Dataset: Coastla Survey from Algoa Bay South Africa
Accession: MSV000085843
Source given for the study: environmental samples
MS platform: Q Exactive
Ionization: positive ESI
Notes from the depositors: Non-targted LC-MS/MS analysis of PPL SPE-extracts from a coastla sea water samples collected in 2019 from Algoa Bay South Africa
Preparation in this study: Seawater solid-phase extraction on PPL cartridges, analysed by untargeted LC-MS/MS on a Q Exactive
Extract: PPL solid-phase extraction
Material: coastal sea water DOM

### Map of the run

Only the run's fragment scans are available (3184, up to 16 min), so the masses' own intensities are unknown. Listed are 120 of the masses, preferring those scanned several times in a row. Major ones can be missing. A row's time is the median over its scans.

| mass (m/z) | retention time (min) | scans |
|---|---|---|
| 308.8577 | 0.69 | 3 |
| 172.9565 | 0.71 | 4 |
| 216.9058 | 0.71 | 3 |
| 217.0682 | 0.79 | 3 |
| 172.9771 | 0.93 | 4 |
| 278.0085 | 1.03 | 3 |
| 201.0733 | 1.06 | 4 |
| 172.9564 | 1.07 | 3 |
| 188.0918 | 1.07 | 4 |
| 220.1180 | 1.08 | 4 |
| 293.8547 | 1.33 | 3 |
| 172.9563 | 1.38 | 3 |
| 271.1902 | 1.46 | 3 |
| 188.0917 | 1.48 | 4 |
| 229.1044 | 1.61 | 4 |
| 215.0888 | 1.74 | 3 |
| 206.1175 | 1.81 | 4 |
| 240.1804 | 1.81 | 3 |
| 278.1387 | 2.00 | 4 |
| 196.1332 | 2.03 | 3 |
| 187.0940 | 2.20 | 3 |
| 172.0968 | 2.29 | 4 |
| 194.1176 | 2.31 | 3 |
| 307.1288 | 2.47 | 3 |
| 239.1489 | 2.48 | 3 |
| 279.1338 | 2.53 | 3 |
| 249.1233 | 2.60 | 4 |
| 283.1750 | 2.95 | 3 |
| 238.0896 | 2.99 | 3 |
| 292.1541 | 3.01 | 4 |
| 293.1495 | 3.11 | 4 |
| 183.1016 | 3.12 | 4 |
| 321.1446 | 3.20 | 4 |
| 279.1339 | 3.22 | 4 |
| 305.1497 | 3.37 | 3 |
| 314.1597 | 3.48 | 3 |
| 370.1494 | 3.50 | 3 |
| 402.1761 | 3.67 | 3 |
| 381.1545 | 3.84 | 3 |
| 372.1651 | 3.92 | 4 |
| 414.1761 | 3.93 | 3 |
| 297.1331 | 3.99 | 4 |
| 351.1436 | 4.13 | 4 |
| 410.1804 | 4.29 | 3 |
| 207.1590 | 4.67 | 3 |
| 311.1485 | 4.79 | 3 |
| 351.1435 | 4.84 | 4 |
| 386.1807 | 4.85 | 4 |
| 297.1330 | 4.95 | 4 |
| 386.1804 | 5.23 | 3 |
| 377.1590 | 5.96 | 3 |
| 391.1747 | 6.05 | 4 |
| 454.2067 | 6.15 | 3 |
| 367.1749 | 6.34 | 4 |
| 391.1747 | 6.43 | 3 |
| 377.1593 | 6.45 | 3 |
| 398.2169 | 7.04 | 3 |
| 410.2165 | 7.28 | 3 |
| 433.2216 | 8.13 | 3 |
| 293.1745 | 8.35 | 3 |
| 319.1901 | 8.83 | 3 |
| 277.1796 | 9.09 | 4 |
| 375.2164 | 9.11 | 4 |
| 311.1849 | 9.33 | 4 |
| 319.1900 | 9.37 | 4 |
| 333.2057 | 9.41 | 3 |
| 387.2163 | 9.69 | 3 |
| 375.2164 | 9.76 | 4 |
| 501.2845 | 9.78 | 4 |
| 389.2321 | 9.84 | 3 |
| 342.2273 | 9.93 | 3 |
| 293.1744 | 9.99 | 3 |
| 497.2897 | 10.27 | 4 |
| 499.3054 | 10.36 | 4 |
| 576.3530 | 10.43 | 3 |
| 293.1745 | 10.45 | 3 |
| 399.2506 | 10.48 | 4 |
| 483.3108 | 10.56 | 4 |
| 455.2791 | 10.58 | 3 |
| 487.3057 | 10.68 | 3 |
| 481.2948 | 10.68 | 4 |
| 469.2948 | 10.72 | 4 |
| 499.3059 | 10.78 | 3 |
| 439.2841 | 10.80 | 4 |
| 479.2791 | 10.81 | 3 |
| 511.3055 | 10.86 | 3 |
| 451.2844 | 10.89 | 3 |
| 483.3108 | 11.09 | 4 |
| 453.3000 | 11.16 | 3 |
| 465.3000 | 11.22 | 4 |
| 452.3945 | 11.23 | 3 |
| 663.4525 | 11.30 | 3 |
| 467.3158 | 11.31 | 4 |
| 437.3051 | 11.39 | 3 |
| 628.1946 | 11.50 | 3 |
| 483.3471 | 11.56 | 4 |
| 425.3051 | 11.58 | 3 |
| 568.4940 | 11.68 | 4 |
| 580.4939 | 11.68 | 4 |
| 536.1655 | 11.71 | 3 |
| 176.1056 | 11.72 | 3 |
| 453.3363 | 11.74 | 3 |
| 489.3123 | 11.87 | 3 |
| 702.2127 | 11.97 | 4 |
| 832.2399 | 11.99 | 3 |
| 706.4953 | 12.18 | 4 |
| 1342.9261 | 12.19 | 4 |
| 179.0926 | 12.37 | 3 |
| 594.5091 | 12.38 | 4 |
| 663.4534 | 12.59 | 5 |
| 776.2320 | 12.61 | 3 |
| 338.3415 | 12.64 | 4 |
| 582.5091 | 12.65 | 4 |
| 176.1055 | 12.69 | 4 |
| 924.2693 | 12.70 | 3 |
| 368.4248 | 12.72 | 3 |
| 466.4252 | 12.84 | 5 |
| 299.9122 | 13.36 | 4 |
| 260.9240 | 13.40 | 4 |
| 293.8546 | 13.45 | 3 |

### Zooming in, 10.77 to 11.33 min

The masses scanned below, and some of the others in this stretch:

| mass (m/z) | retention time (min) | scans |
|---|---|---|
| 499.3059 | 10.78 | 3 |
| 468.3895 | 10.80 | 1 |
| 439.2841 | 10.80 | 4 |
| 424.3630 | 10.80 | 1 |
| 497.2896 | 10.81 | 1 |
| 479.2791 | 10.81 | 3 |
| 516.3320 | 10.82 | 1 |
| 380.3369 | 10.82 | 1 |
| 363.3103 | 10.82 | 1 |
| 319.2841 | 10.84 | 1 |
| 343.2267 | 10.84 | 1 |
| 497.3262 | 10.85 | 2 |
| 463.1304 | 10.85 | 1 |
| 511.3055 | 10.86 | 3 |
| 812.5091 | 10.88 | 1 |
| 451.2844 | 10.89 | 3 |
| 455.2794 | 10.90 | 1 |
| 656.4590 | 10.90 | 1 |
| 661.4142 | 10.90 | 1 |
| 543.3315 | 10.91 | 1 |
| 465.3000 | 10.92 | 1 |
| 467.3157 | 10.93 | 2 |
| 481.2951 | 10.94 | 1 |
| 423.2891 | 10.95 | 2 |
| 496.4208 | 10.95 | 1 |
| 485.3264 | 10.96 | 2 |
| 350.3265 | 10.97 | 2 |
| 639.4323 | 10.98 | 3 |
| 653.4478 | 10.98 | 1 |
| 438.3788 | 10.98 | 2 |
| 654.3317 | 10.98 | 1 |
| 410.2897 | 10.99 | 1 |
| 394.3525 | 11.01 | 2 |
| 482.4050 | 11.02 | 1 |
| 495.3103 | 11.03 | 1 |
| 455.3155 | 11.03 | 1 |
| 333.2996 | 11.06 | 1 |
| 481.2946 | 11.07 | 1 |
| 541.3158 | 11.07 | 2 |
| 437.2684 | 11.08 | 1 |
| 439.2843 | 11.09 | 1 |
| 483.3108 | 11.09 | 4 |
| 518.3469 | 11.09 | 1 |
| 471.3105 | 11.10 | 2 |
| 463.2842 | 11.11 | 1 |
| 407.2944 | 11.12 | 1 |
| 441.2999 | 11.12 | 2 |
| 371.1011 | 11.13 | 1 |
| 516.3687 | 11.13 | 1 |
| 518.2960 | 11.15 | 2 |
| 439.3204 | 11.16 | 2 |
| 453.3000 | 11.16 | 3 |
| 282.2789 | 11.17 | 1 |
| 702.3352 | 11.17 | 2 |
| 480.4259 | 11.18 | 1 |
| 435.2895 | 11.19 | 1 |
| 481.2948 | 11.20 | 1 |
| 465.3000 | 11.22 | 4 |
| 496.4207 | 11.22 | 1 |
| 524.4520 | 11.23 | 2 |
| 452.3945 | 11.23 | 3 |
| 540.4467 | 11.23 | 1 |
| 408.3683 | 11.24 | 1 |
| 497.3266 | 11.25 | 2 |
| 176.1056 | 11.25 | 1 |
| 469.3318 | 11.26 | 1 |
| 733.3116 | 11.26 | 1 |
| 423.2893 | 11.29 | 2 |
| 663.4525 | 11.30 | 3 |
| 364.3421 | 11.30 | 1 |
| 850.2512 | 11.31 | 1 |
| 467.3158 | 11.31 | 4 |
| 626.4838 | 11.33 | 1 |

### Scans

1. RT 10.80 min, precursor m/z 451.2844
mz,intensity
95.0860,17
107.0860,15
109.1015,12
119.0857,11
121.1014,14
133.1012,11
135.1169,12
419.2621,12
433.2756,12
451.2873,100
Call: Fragment formulas: 135.1169 C10H15+, 119.0857 C9H11+, 109.1015 C8H13+, 107.0860 C8H11+, 95.0860 C7H11+. Best ion formula, uncertain: C29H39O4+.

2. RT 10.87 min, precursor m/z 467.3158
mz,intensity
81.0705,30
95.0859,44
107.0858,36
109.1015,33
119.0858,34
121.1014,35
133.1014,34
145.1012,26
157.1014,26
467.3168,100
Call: Fragment formulas: 119.0858 C9H11+, 107.0858 C8H11+, 95.0859 C7H11+. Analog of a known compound (CC1(C(=O)O)CCC2(C)CCC3(C)C(=C2C1)CC(=O)C1C2(C)CCC(=O)C(C)(C)C2CCC13C); mass difference -2.0157, -H2. Likely C30H42O4, observed as [M+H]+. Treat the relationship as a lead only.

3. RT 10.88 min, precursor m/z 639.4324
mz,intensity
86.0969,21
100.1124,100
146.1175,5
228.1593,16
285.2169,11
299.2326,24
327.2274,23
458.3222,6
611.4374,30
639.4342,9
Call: Assigned ions: 611.4374 C32H59N4O7+, 327.2274 C17H31N2O4+, 299.2326 C16H31N2O3+, 228.1593 C12H22NO3+, 100.1124 C6H14N+, 86.0969 C5H12N+. C33H59N4O8+; most likely C33H58N4O8 as [M+H]+. No structure assigned.

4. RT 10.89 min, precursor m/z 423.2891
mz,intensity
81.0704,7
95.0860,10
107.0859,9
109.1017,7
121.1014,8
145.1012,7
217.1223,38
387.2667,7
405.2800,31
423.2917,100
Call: Fragments: 405.2800 C28H37O2+, 217.1223 C14H17O2+, 109.1017 C8H13+, 107.0859 C8H11+, 95.0860 C7H11+, 81.0704 C6H9+. Composition C28H39O3+; not identified further.

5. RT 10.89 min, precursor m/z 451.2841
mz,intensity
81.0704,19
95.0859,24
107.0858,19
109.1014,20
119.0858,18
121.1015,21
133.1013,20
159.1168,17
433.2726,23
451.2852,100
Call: Fragment formulas: 109.1014 C8H13+, 95.0859 C7H11+. Best ion formula, uncertain: C29H39O4+.

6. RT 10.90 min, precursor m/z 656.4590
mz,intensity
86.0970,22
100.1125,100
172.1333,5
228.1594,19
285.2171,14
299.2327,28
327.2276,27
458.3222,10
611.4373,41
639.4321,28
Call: Elutes with scan 3, and together they fit one molecule, C33H58N4O8, as [M+H]+ there and [M+NH4]+ here. The ion is then C33H62N5O8+.
Possible structures for C33H58N4O8 [M+NH4]+ (probability):
  0.16 CC(C)CC1NC(=O)C(C(C)C)NC(=O)CC(C)COC(=O)C(CC(C)C)N(C)C(=O)C(C(C)C)NC(=O)C(C(C)C)OC1=O
  0.07 Sporidesmolide-I, CC(C)CC1N=C(O)C(C(C)C)N=C(O)C(C(C)C)OC(=O)C(CC(C)C)N(C)C(=O)C(C(C)C)N=C(O)C(C(C)C)OC1=O
  0.77 something else

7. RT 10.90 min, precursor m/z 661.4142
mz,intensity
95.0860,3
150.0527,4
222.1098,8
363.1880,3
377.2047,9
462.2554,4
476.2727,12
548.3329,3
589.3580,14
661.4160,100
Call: Comes out with scan 3, and together they fit one molecule, C33H58N4O8, as [M+H]+ there and [M+Na]+ here. The ion is then C33H58N4NaO8+.
Possible structures for C33H58N4O8 [M+Na]+ (probability):
  0.15 Sporidesmolide-I, CC(C)CC1N=C(O)C(C(C)C)N=C(O)C(C(C)C)OC(=O)C(CC(C)C)N(C)C(=O)C(C(C)C)N=C(O)C(C(C)C)OC1=O
  0.14 CC(C)CC1NC(=O)C(C(C)C)NC(=O)CC(C)COC(=O)C(CC(C)C)N(C)C(=O)C(C(C)C)NC(=O)C(C(C)C)OC1=O
  0.71 something else

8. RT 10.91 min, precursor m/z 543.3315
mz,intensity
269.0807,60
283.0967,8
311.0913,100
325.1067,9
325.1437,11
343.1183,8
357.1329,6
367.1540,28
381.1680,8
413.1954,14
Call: Best ion formula, uncertain: C32H47O7+. This ion alone may not settle the call. Much of the strong signal is not assigned to this ion.

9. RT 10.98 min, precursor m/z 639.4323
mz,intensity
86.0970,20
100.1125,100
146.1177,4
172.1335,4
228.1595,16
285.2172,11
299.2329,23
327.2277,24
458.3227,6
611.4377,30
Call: Peaks explained: 611.4377 C32H59N4O7+, 327.2277 C17H31N2O4+, 299.2329 C16H31N2O3+, 228.1595 C12H22NO3+, 100.1125 C6H14N+, 86.0970 C5H12N+. C33H59N4O8+; most likely C33H58N4O8 as [M+H]+. No structure assigned.

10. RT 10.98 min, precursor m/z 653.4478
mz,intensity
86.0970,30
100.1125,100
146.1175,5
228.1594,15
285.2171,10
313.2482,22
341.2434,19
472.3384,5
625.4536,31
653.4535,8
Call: Precursor loses CO to 625.4536. Fragment formulas: 625.4536 C33H61N4O7+, 100.1125 C6H14N+. Tentatively Sporidesmolide II, CCC(C)C1N=C(O)C(C(C)C)OC(=O)C(CC(C)C)N(C)C(=O)C(C(C)C)N=C(O)C(C(C)C)OC(=O)C(CC(C)C)N=C1O or a related isomer (C34H60N4O8, [M+H]+).

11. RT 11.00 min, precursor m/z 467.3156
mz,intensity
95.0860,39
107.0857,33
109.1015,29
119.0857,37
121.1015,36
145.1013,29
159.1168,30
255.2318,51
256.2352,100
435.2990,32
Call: Assigned product ions: 255.2318 C16H31O2+, 119.0857 C9H11+, 95.0860 C7H11+. Best ion formula, uncertain: C30H43O4+.

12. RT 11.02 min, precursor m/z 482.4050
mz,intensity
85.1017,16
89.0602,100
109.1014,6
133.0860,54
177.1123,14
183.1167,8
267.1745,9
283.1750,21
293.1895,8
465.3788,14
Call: Peaks explained: 465.3788 C25H53O7+, 283.1750 C12H27O7+, 183.1167 C14H15+, 109.1014 C8H13+, 85.1017 C6H13+. C25H56NO7+; most likely C25H52O7 as [M+NH4]+. No structure assigned.

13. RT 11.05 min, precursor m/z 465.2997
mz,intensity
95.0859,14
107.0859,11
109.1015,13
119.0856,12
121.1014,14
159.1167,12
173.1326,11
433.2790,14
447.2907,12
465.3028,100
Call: Precursor loses H2O to 447.2907. Fragment formulas: 119.0856 C9H11+, 109.1015 C8H13+, 95.0859 C7H11+. Composition C30H41O4+; not identified further.

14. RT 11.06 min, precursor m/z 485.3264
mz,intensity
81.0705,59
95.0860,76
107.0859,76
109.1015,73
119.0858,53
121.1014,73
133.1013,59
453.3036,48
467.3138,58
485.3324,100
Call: Fragment formulas: 109.1015 C8H13+, 107.0859 C8H11+, 95.0860 C7H11+, 81.0705 C6H9+. Level 3: related to the [M+H]+ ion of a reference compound, CC1(C(=O)O)CCC2(C)CCC3(C)C(=C2C1)CC(=O)C1C2(C)CCC(=O)C(C)(C)C2CCC13C, with +O (+15.9949 Da). So [M+H]+ of C30H44O5. Suggests an extra oxygen (hydroxylated or oxidized form). The link is tentative.

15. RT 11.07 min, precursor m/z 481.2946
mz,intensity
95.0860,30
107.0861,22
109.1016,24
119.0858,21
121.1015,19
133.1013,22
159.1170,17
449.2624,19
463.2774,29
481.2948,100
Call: Best ion formula, uncertain: C30H41O5+. This ion alone may not settle the call.

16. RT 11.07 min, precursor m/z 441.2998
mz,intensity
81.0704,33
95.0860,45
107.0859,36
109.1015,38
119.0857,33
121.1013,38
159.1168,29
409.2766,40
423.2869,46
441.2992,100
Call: Composition C28H41O4+; not identified further. A better scan would help confirm this.

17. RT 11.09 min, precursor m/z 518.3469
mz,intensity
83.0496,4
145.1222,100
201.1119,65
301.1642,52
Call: Tentative formulas, best first: C30H48NO6+ 0.88. Assuming C30H48NO6+: fragments: 301.1642 C15H25O6+, 201.1119 C10H17O4+, 145.1222 C8H17O2+, 83.0496 C5H7O+.

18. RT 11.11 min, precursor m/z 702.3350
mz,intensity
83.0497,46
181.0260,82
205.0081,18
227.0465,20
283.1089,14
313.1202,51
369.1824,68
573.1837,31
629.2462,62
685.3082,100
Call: Assigned ions: 685.3082 C40H43F2N2O6+, 629.2462 C36H35F2N2O6+, 573.1837 C32H27F2N2O6+, 227.0465 C9H8FN2O4+, 181.0260 C4H6FN2O5+, 83.0497 C5H7O+. Level 4: C40H46F2N3O6+.

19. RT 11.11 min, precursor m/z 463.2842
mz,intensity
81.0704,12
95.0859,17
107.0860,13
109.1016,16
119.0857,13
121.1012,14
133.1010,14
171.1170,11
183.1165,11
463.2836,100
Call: Best ion formula, uncertain: C30H39O4+.

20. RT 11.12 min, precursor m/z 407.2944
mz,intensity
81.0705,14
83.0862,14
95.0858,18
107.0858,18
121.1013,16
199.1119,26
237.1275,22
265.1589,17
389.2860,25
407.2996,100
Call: Fragments with one fitting formula: 107.0858 C8H11+, 95.0858 C7H11+.

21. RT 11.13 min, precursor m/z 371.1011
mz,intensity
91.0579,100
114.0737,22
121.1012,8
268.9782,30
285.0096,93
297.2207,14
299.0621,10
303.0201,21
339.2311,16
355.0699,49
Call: Not annotated.

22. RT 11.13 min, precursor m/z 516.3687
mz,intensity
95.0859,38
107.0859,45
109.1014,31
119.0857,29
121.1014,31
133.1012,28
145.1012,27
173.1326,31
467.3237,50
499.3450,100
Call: Peaks explained: 173.1326 C13H17+, 119.0857 C9H11+, 109.1014 C8H13+, 107.0859 C8H11+, 95.0859 C7H11+. Best ion formula, uncertain: C31H50NO5+.

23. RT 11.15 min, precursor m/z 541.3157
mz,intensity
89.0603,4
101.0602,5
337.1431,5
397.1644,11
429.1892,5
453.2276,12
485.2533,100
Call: Precursor loses C4H8 to 485.2533. Fragment formulas: 485.2533 C28H37O7+, 453.2276 C27H33O6+, 397.1644 C23H25O6+, 101.0602 C5H9O2+. C32H45O7+; most likely C32H44O7 as [M+H]+. No structure assigned.

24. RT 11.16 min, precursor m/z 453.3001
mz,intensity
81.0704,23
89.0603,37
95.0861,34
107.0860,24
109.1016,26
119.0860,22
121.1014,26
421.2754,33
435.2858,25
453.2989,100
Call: Precursor loses CH4O to 421.2754. Assigned product ions: 421.2754 C28H37O3+, 109.1016 C8H13+, 107.0860 C8H11+, 95.0861 C7H11+. Best ion formula, uncertain: C29H41O4+.

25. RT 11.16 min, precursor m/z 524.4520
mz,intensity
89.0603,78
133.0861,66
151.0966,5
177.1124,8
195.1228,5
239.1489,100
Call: C28H62NO7+; most likely C28H58O7 as [M+NH4]+. No structure assigned.
Possible structures for C28H58O7 [M+NH4]+ (probability):
  0.24 CCCCCCCCCCCCCCCCOCCOCCOCCOCCOCCOCCO
  0.03 CCCCCCCCCCCCCCCCC(O)COCCOCCOCCOCCOCCO (in silico)
  0.73 something else

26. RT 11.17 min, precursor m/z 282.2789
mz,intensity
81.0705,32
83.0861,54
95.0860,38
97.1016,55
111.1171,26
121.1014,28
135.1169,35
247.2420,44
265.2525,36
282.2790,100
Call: Fragments: 247.2420 C18H31+, 97.1016 C7H13+, 95.0860 C7H11+, 83.0861 C6H11+. Composition C18H36NO+; not identified further. May be an in-source fragment.

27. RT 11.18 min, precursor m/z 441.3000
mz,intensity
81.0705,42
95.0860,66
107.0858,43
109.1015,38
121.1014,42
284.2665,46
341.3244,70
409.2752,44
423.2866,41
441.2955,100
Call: Precursor loses CH4O to 409.2752. Fragments with one fitting formula: 109.1015 C8H13+, 107.0858 C8H11+, 95.0860 C7H11+.

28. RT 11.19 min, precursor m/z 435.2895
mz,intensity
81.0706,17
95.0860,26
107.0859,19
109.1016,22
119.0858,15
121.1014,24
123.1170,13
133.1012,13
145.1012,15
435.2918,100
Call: Fragment formulas: 109.1016 C8H13+, 95.0860 C7H11+. Composition C29H39O3+; not identified further.

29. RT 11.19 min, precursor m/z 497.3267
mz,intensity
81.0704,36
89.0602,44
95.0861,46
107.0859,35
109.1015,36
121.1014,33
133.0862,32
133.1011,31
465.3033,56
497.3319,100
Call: Fragments with one fitting formula: 109.1015 C8H13+, 107.0859 C8H11+, 95.0861 C7H11+, 89.0602 C4H9O2+, 81.0704 C6H9+.

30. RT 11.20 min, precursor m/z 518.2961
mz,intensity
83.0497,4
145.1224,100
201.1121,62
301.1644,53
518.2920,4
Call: Assigned product ions: 201.1121 C10H17O4+, 145.1224 C8H17O2+. Best ion formula, uncertain: C25H44NO10+.
Possible structures for C25H40O10 [M+NH4]+ (probability):
  0.16 CC(C)C1OC(=O)C(C(C)C)OC(=O)C(C(C)C)OC(=O)C(C(C)C)OC(=O)C(C(C)C)OC1=O (in silico)
  0.84 something else

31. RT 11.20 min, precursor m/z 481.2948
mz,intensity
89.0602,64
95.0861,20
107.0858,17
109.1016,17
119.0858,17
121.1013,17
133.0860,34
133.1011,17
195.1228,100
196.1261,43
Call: Best ion formula, uncertain: C30H41O5+. A better scan would help confirm this.

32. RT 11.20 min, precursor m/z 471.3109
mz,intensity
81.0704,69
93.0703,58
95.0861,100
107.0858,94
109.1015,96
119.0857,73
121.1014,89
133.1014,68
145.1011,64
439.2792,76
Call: Best ion formula, uncertain: C29H43O5+. This ion alone may not settle the call.

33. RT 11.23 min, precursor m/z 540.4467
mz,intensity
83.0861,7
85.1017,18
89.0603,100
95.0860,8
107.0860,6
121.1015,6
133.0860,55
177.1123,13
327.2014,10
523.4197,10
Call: Peaks explained: 523.4197 C28H59O8+, 327.2014 C14H31O8+, 107.0860 C8H11+, 95.0860 C7H11+, 85.1017 C6H13+, 83.0861 C6H11+. C28H62NO8+; most likely C28H58O8 as [M+NH4]+. No structure assigned.
Possible structures for C28H58O8 [M+NH4]+ (probability):
  0.52 CCCCCCCCCCCCCCOCCOCCOCCOCCOCCOCCOCCO
  0.48 something else

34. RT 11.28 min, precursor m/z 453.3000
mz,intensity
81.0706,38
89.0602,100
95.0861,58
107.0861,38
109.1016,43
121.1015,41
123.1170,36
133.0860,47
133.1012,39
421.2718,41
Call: Fragments with one fitting formula: 123.1170 C9H15+, 109.1016 C8H13+, 107.0861 C8H11+, 95.0861 C7H11+, 89.0602 C4H9O2+. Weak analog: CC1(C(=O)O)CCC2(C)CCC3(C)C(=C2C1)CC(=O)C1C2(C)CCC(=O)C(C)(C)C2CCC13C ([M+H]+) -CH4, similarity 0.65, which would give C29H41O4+.

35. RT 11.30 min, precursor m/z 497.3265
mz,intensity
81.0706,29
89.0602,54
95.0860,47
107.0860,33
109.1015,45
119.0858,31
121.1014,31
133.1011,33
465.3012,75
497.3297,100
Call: Precursor loses CH4O to 465.3012. Best ion formula, uncertain: C31H45O5+. A better scan would help confirm this.

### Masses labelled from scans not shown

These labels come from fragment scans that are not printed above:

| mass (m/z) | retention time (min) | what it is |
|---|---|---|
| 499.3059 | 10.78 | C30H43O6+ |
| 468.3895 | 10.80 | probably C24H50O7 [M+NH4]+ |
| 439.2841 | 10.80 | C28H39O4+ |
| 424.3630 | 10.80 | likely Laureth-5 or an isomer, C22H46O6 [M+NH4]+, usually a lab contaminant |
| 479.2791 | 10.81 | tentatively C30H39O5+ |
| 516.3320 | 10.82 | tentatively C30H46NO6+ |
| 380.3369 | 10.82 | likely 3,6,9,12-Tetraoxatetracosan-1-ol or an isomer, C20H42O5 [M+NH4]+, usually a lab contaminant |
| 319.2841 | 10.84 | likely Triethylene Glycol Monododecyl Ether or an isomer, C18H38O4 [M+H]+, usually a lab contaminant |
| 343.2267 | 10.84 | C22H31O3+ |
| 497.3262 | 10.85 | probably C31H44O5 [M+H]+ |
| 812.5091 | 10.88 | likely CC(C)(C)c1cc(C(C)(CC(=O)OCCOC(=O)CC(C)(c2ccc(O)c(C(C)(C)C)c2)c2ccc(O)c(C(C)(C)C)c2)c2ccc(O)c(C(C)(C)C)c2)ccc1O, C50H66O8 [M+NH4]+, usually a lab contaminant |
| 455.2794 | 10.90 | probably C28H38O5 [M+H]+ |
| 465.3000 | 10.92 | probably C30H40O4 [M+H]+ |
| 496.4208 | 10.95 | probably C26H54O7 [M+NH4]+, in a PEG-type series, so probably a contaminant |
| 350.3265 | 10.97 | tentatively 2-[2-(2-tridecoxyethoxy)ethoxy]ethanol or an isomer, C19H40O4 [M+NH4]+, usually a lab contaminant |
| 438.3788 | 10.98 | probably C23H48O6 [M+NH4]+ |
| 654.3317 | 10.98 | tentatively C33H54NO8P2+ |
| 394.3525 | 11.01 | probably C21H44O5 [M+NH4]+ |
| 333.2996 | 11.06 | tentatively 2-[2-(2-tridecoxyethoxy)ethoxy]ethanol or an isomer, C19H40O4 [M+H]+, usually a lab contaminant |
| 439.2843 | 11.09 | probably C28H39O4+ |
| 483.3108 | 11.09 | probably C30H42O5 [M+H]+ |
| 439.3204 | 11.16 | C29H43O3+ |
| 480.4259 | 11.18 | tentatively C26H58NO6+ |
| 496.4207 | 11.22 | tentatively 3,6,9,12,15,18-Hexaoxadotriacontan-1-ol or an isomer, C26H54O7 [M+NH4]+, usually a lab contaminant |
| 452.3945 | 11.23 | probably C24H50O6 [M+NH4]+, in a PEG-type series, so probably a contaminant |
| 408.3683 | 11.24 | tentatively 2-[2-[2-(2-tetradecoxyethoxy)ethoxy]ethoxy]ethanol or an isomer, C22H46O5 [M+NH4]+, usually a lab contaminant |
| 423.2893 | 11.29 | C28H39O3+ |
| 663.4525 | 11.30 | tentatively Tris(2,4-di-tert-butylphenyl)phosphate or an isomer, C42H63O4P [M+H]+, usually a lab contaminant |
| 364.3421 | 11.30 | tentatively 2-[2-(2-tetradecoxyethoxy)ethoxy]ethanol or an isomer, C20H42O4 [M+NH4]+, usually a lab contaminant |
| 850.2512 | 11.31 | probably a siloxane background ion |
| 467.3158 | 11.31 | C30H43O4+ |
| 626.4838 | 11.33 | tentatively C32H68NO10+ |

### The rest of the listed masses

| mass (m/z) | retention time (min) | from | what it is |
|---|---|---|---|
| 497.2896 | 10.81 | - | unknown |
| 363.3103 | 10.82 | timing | probably [M+H]+ of the molecule that gives 380.3369 (likely 3,6,9,12-Tetraoxatetracosan-1-ol or an isomer), usually a lab contaminant |
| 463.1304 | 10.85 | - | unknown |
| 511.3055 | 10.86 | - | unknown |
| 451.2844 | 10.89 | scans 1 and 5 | tentatively C29H39O4+ |
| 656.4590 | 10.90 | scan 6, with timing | probably [M+NH4]+ of the molecule that gives 639.4323 (C33H58N4O8) |
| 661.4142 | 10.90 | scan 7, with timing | probably [M+Na]+ of the molecule that gives 639.4323 (C33H58N4O8) |
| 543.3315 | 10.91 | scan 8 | tentatively C32H47O7+ (the spectrum may be mixed) |
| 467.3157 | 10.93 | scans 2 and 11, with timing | probably [M+H-H2O]+ of the molecule that gives 485.3264 (C30H44O5) |
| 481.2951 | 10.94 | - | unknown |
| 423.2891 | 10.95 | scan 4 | C28H39O3+ |
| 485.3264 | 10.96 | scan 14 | probably C30H44O5 [M+H]+ |
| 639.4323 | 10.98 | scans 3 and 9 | probably C33H58N4O8 [M+H]+ |
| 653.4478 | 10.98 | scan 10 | tentatively Sporidesmolide II or an isomer, C34H60N4O8 [M+H]+ |
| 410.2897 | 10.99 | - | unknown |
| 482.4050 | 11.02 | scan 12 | probably C25H52O7 [M+NH4]+ |
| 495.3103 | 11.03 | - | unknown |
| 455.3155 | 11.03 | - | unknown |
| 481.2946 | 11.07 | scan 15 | tentatively C30H41O5+ |
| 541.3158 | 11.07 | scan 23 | probably C32H44O7 [M+H]+ |
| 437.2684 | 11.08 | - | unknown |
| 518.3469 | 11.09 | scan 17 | unknown |
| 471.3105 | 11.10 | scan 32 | tentatively C29H43O5+ |
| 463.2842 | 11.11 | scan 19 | tentatively C30H39O4+ |
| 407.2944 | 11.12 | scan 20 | unknown |
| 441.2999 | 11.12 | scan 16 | probably C28H41O4+ |
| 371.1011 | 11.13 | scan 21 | unknown |
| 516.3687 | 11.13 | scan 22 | tentatively C31H50NO5+ |
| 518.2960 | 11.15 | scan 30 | tentatively C25H44NO10+ |
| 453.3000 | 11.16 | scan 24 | tentatively C29H41O4+ |
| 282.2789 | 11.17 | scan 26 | C18H36NO+ |
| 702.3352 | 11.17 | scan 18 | C40H46F2N3O6+ |
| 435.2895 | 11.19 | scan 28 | C29H39O3+ |
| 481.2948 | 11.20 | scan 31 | tentatively C30H41O5+ |
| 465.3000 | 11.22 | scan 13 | C30H41O4+ |
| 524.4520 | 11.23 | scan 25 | probably C28H58O7 [M+NH4]+ |
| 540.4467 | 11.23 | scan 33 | probably C28H58O8 [M+NH4]+, in a PEG-type series, so probably a contaminant |
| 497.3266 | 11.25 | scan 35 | tentatively C31H45O5+ |
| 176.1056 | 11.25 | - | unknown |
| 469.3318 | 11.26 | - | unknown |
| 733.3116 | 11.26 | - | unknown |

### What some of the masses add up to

- At 10.82 min, 2 masses probably come from one molecule, likely 3,6,9,12-Tetraoxatetracosan-1-ol or an isomer (C20H42O5), usually a lab contaminant: 380.3369 [M+NH4]+ and 363.3103 [M+H]+.
- At 10.96 min, 2 masses probably come from one molecule, C30H44O5: 485.3264 [M+H]+ and 467.3157 [M+H-H2O]+.
- At 10.98 min, 3 masses probably come from one molecule, C33H58N4O8: 639.4323 [M+H]+, 661.4142 [M+Na]+ and 656.4590 [M+NH4]+.